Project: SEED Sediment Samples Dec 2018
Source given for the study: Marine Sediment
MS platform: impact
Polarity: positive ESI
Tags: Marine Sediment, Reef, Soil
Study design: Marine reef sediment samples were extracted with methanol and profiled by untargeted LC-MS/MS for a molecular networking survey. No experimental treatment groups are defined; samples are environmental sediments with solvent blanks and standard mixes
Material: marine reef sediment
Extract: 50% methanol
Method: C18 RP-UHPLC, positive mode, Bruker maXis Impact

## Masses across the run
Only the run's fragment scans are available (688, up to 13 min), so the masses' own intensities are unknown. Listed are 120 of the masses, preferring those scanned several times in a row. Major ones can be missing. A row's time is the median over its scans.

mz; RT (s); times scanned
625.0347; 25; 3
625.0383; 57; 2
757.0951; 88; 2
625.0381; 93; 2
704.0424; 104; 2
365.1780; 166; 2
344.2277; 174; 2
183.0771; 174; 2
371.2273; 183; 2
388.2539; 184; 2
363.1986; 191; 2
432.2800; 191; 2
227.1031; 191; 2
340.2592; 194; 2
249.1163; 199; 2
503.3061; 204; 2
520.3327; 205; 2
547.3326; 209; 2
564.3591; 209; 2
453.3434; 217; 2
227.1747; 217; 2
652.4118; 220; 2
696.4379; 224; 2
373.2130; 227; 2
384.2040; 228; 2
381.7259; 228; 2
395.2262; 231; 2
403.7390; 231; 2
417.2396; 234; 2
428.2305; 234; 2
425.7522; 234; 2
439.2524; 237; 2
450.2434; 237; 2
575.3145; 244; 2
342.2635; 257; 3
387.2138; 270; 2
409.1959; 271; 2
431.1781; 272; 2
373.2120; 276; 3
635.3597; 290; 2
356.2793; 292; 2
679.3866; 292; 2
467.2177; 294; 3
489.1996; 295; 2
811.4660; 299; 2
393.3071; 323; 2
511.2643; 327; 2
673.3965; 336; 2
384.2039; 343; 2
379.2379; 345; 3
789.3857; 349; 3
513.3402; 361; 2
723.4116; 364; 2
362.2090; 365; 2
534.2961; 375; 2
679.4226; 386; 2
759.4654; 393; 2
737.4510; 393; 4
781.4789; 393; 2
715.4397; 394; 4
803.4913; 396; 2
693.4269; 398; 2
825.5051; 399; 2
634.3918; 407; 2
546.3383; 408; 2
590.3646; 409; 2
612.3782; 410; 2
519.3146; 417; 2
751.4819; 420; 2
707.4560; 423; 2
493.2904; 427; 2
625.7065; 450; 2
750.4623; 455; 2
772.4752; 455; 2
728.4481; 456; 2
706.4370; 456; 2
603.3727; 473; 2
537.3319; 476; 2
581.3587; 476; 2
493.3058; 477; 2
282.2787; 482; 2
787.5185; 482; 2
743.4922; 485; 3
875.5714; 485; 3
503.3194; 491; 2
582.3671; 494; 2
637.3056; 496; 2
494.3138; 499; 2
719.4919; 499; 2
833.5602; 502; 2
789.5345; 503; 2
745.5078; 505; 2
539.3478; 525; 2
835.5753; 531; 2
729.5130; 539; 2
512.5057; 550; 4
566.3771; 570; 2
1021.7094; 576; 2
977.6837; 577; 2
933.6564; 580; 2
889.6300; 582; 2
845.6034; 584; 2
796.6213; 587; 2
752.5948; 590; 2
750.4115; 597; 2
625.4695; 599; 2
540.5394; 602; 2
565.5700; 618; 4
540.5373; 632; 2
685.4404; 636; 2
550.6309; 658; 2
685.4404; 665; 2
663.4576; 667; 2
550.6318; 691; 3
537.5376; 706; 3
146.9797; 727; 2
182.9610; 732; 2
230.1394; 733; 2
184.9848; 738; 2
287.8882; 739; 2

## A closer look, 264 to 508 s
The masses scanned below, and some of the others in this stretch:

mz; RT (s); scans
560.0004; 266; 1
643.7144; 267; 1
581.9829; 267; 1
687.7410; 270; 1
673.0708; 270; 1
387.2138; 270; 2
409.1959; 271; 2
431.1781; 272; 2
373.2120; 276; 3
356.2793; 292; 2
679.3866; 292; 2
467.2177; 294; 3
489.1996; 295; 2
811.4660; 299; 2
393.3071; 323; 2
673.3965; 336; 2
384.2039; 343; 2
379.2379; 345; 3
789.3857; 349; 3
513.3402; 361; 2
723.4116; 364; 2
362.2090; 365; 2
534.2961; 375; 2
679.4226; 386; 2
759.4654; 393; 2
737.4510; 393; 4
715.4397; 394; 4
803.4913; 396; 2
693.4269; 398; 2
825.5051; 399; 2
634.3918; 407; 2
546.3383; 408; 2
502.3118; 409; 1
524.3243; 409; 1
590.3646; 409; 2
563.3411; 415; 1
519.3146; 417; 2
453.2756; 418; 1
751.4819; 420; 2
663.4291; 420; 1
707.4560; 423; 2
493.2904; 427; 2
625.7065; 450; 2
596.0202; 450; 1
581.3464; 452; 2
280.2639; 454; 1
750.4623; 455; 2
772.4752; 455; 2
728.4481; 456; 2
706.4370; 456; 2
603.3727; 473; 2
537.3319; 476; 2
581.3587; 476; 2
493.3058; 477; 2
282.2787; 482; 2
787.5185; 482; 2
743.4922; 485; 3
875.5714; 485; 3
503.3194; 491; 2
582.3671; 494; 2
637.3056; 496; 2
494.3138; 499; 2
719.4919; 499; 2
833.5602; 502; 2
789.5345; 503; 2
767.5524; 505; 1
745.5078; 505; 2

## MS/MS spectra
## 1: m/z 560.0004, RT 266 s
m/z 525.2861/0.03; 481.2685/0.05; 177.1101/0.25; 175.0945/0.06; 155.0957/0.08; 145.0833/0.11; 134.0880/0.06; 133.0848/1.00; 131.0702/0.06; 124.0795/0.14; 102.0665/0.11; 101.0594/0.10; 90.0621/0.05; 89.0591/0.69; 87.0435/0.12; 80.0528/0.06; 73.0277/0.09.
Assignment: Low-mass fragments fit 131.0702 C6H11O3+, 101.0594 C5H9O2+, 89.0591 C4H9O2+, 87.0435 C4H7O2+, 73.0277 C3H5O2+.

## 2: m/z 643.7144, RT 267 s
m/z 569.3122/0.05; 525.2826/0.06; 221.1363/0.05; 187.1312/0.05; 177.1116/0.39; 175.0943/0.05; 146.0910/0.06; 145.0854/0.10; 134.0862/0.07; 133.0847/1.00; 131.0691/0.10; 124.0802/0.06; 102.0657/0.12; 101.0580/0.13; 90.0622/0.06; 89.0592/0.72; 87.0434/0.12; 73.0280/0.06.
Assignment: Low-mass fragments fit 145.0854 C7H13O3+, 102.0657 C3H8N3O+, 89.0592 C4H9O2+, 87.0434 C4H7O2+, 73.0280 C3H5O2+.

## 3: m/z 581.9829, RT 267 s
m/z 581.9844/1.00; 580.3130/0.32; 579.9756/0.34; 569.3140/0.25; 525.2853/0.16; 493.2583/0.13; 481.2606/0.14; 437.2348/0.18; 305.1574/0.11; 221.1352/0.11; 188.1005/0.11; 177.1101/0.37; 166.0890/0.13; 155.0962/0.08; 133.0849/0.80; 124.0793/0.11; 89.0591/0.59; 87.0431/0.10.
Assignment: Low-mass fragments fit 89.0591 C4H9O2+, 87.0431 C4H7O2+.

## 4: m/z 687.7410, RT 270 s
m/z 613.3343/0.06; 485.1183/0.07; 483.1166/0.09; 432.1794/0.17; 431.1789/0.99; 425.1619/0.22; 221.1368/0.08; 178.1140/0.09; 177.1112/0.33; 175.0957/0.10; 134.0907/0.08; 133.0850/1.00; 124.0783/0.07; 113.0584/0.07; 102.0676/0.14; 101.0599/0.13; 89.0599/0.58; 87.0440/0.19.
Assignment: Low-mass fragments fit 133.0850 C6H13O3+, 89.0599 C4H9O2+, 87.0440 C4H7O2+.

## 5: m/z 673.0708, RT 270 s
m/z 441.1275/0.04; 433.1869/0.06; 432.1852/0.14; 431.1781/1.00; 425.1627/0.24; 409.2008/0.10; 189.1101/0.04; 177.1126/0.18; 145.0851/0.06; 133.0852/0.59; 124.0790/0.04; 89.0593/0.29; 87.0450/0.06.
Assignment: Low-mass fragments fit 145.0851 C7H13O3+, 133.0852 C6H13O3+, 89.0593 C4H9O2+.

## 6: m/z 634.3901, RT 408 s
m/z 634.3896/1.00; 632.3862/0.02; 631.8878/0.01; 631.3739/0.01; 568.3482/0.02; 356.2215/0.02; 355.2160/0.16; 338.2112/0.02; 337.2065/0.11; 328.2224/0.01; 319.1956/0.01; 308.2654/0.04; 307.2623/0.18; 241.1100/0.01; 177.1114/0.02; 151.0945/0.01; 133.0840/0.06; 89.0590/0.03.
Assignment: Low-mass fragments fit 89.0590 C4H9O2+.

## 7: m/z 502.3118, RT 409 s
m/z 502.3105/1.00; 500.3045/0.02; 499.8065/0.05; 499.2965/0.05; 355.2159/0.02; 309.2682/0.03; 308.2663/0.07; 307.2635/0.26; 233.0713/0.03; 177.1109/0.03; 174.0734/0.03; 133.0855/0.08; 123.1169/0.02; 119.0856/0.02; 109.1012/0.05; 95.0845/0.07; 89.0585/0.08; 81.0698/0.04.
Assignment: Low-mass fragments fit 133.0855 C6H13O3+, 123.1169 C9H15+, 109.1012 C8H13+, 95.0845 C7H11+, 81.0698 C6H9+.

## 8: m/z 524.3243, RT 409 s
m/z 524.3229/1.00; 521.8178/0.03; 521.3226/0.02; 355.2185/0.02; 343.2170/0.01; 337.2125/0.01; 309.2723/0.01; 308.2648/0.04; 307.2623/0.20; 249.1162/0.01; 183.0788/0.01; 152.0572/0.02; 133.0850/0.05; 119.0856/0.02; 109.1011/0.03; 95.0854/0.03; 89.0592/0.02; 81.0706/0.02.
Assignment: Low-mass fragments fit 133.0850 C6H13O3+, 119.0856 C9H11+, 109.1011 C8H13+, 95.0854 C7H11+, 89.0592 C4H9O2+.

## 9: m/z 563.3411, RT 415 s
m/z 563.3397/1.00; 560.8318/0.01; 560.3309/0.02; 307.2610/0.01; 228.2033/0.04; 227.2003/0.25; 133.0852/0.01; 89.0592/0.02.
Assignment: Low-mass fragments fit 133.0852 C6H13O3+, 89.0592 C4H9O2+. Formula candidates: C26H52NaO11+, score 0.10.

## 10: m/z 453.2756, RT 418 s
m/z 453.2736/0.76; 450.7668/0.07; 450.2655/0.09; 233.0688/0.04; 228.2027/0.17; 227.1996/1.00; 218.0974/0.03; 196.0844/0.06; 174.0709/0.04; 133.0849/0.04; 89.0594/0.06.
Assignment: Tentatively Repaglinide, CCOc1cc(CC(=O)NC(CC(C)C)c2ccccc2N2CCCCC2)ccc1C(=O)O (C27H36N2O4, [M+H]+). A better scan would help confirm this.
Ranked candidates for C27H36N2O4 [M+H]+:
- Repaglinide, CCOc1cc(CC(=O)NC(CC(C)C)c2ccccc2N2CCCCC2)ccc1C(=O)O: 55%
- something else: 45%
Peaks:
- 227.1996 = C14H27O2+

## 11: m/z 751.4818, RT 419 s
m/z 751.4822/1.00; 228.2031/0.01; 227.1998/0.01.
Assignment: Tentatively CCCCCCCCCCCC(=O)OCCOCCOCCOCCOCCOCCOCCOCCOCCOCCOCCOCCO or a related isomer (C36H72O14, [M+Na]+).
Peaks:
- 227.1998 = C14H27O2+
- 751.4822 = precursor

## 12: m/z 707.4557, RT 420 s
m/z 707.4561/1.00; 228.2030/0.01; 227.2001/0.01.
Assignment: [M+Na]+ of C34H68O13; probably CCCCCCCCCCCC(=O)OCCOCCOCCOCCOCCOCCOCCOCCOCCOCCOCCO or a near isomer.
Peaks:
- 227.2001 = C14H27O2+
- 707.4561 = precursor

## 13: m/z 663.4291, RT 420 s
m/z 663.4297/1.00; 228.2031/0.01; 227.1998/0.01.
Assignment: [M+Na]+ of C32H64O12; probably CCCCCCCCCCCC(=O)OCCOCCOCCOCCOCCOCCOCCOCCOCCOCCO or a near isomer.
Peaks:
- 227.1998 = C14H27O2+
- 663.4297 = precursor

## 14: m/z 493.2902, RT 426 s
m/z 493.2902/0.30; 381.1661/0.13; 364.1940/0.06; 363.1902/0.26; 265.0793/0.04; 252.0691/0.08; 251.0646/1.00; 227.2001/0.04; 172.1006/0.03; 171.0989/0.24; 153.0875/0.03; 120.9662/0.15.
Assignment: C22H47NaO8P+; most likely C22H47O8P as [M+Na]+. No structure assigned.
Peaks:
- 171.0989 = C7H16NaO3+
- 251.0646 = C7H17NaO6P+
- 363.1902 = C15H33NaO6P+
- 493.2902 = precursor

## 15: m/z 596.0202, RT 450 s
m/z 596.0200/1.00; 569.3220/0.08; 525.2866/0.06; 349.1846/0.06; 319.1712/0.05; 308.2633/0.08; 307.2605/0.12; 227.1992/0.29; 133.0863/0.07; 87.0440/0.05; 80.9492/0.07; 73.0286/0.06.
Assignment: Low-mass fragments fit 87.0440 C4H7O2+, 73.0286 C3H5O2+.

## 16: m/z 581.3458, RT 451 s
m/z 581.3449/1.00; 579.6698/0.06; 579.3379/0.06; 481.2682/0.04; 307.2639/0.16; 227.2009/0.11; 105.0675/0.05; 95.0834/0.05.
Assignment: Tentative composition C33H50NaO7+. A better scan would help confirm this.

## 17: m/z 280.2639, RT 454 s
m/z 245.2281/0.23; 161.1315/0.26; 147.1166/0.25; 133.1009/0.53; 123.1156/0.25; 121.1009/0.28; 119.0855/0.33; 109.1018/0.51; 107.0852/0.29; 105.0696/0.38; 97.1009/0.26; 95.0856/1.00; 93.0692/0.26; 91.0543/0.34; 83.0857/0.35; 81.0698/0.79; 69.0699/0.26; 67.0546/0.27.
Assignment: A weak lead: FA 18:2 amide, C18H33NO, [M+H]+.
Peaks:
- 67.0546 = C5H7+
- 69.0699 = C5H9+
- 81.0698 = C6H9+
- 83.0857 = C6H11+
- 91.0543 = C7H7+
- 93.0692 = C7H9+
- 95.0856 = C7H11+
- 97.1009 = C7H13+
- 105.0696 = C8H9+
- 107.0852 = C8H11+
- 119.0855 = C9H11+
- 121.1009 = C9H13+
- 123.1156 = C9H15+
- 133.1009 = C10H13+
- 147.1166 = C11H15+

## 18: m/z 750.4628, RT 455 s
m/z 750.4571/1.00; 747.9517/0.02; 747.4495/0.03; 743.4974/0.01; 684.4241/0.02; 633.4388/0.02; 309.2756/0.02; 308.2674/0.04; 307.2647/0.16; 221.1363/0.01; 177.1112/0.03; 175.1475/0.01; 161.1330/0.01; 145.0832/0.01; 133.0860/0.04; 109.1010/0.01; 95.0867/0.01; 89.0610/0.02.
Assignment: Low-mass fragments fit 133.0860 C6H13O3+, 109.1010 C8H13+.

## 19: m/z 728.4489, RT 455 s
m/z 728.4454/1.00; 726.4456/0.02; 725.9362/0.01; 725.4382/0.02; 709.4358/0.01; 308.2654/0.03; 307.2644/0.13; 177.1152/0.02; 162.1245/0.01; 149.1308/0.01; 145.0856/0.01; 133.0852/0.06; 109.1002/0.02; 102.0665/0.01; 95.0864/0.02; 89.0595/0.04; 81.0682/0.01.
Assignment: Low-mass fragments fit 145.0856 C7H13O3+, 133.0852 C6H13O3+, 109.1002 C8H13+, 89.0595 C4H9O2+.

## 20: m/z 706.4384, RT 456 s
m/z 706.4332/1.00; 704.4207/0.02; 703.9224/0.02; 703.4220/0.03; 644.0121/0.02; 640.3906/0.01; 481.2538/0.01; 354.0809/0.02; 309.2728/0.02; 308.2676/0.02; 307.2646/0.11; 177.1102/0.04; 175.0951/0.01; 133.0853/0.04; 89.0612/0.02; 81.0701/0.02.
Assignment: Low-mass fragments fit 133.0853 C6H13O3+, 81.0701 C6H9+.

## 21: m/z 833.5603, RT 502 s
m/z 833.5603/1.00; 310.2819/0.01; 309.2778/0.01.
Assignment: Tentatively CCCCCCCCC=CCCCCCCCC(=O)OCCOCCOCCOCCOCCOCCOCCOCCOCCOCCOCCOCCO or a related isomer (C42H82O14, [M+Na]+). Another ion of the same compound would help confirm this.
Peaks:
- 309.2778 = C20H37O2+
- 833.5603 = precursor

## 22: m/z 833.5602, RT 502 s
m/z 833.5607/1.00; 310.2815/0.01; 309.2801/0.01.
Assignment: Tentative composition C42H82NaO14+. Another ion of the same compound would help confirm this.

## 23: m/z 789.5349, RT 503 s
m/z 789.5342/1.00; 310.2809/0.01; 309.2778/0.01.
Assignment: C40H78NaO13+; most likely C40H78O13 as [M+Na]+. No structure assigned. Another ion of the same compound would help confirm this.
Peaks:
- 309.2778 = C20H37O2+
- 789.5342 = precursor

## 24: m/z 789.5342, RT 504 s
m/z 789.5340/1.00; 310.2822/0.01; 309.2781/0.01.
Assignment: The ion is C40H78NaO13+. Another ion of the same compound would help confirm this.

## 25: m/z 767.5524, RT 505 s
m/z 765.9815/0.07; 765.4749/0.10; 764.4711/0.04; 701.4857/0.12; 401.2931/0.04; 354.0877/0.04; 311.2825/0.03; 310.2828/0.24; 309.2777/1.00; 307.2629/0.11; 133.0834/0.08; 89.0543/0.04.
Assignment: Comes out with scan 23, and the two masses fit one molecule, C40H78O13, as [M+Na]+ there and [M+H]+ here. So this ion is probably C40H79O13+.
Peaks:
- 307.2629 = C20H35O2+
- 309.2777 = C20H37O2+

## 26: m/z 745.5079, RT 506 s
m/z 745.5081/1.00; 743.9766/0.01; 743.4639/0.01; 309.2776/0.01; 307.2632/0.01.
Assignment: The ion is C38H74NaO12+. Another ion of the same compound would help confirm this.

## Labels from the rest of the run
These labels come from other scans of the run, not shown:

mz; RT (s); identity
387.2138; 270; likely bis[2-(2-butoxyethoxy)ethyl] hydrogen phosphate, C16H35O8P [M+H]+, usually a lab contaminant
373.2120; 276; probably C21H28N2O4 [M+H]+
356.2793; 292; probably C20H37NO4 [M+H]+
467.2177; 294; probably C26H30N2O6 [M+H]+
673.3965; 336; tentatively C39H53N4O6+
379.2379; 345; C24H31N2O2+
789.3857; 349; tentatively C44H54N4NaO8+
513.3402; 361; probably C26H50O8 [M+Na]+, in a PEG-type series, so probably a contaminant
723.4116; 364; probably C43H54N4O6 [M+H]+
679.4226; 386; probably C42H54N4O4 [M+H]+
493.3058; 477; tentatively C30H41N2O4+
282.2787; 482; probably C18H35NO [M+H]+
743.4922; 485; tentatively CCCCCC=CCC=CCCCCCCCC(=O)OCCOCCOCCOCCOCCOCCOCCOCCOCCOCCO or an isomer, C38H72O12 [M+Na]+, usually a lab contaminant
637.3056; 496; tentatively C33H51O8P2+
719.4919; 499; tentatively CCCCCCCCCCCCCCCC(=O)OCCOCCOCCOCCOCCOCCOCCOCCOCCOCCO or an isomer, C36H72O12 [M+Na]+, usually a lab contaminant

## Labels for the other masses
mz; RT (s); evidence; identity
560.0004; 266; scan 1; unknown
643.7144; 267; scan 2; unknown
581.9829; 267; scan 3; unknown
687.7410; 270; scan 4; unknown
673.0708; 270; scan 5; unknown
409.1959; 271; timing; probably [M+Na]+ of the molecule that gives 387.2138 (C16H35O8P), usually a lab contaminant
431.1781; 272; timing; probably [M+2Na-H]+ of the molecule that gives 387.2138 (C16H35O8P), usually a lab contaminant
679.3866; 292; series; probably a PEG-type polymer or detergent, one of a series 44.026 Da apart in neutral mass
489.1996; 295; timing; probably [M+Na]+ of the molecule that gives 467.2177 (C26H30N2O6)
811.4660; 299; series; probably a PEG-type polymer or detergent, one of a series 44.026 Da apart in neutral mass
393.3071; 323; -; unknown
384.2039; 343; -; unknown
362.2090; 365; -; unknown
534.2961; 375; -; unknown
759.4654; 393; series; probably a PEG-type polymer or detergent, one of a series 44.026 Da apart in neutral mass
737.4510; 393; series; probably a PEG-type polymer or detergent, one of a series 44.026 Da apart in neutral mass
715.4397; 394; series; probably a PEG-type polymer or detergent, one of a series 44.026 Da apart in neutral mass
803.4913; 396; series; probably a PEG-type polymer or detergent, one of a series 44.026 Da apart in neutral mass
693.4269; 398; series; probably a PEG-type polymer or detergent, one of a series 44.026 Da apart in neutral mass
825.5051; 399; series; probably a PEG-type polymer or detergent, one of a series 44.026 Da apart in neutral mass
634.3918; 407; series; probably a PEG-type polymer or detergent, one of a series 44.026 Da apart in neutral mass
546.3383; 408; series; probably a PEG-type polymer or detergent, one of a series 44.026 Da apart in neutral mass
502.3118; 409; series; probably a PEG-type polymer or detergent, one of a series 44.026 Da apart in neutral mass
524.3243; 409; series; probably a PEG-type polymer or detergent, one of a series 44.026 Da apart in neutral mass
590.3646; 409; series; probably a PEG-type polymer or detergent, one of a series 44.026 Da apart in neutral mass
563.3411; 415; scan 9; unknown
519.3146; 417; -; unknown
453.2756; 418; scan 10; tentatively Repaglinide, C27H36N2O4 [M+H]+
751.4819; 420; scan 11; tentatively CCCCCCCCCCCC(=O)OCCOCCOCCOCCOCCOCCOCCOCCOCCOCCOCCOCCO or an isomer, C36H72O14 [M+Na]+, usually a lab contaminant
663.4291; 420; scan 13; likely CCCCCCCCCCCC(=O)OCCOCCOCCOCCOCCOCCOCCOCCOCCOCCO or an isomer, C32H64O12 [M+Na]+, usually a lab contaminant
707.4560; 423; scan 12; likely CCCCCCCCCCCC(=O)OCCOCCOCCOCCOCCOCCOCCOCCOCCOCCOCCO or an isomer, C34H68O13 [M+Na]+, usually a lab contaminant
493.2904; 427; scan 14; probably C22H47O8P [M+Na]+
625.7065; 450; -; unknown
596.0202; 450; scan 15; unknown
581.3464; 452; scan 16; tentatively C33H50NaO7+
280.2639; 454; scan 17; tentatively FA 18:2 amide, C18H33NO [M+H]+
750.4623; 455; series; probably a PEG-type polymer or detergent, one of a series 44.026 Da apart in neutral mass
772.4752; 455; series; probably a PEG-type polymer or detergent, one of a series 44.026 Da apart in neutral mass
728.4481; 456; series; probably a PEG-type polymer or detergent, one of a series 44.026 Da apart in neutral mass
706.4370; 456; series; probably a PEG-type polymer or detergent, one of a series 44.026 Da apart in neutral mass
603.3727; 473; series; probably a PEG-type polymer or detergent, one of a series 44.026 Da apart in neutral mass
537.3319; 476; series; probably a PEG-type polymer or detergent, one of a series 44.026 Da apart in neutral mass
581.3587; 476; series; probably a PEG-type polymer or detergent, one of a series 44.026 Da apart in neutral mass
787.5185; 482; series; probably a PEG-type polymer or detergent, one of a series 44.026 Da apart in neutral mass
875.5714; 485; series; probably a PEG-type polymer or detergent, one of a series 44.026 Da apart in neutral mass
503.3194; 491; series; probably a PEG-type polymer or detergent, one of a series 44.026 Da apart in neutral mass
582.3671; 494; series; probably a PEG-type polymer or detergent, one of a series 44.026 Da apart in neutral mass
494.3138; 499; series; probably a PEG-type polymer or detergent, one of a series 44.026 Da apart in neutral mass
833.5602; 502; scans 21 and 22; tentatively CCCCCCCCC=CCCCCCCCC(=O)OCCOCCOCCOCCOCCOCCOCCOCCOCCOCCOCCOCCO or an isomer, C42H82O14 [M+Na]+, usually a lab contaminant
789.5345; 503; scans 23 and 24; probably C40H78O13 [M+Na]+, in a PEG-type series, so probably a contaminant
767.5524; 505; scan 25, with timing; probably [M+H]+ of the molecule that gives 789.5345 (C40H78O13), in a PEG-type series, so probably a contaminant
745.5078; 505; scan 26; probably C38H74NaO12+, in a PEG-type series, so probably a contaminant

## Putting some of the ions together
- At 270 s, 3 masses probably come from one molecule, likely bis[2-(2-butoxyethoxy)ethyl] hydrogen phosphate (C16H35O8P), usually a lab contaminant: 387.2138 [M+H]+, 409.1959 [M+Na]+ and 431.1781 [M+2Na-H]+.
- At 294 s, 2 masses probably come from one molecule, C26H30N2O6: 467.2177 [M+H]+ and 489.1996 [M+Na]+.
- At 503 s, 2 masses probably come from one molecule, C40H78O13, in a PEG-type series, so probably a contaminant: 789.5345 [M+Na]+ and 767.5524 [M+H]+.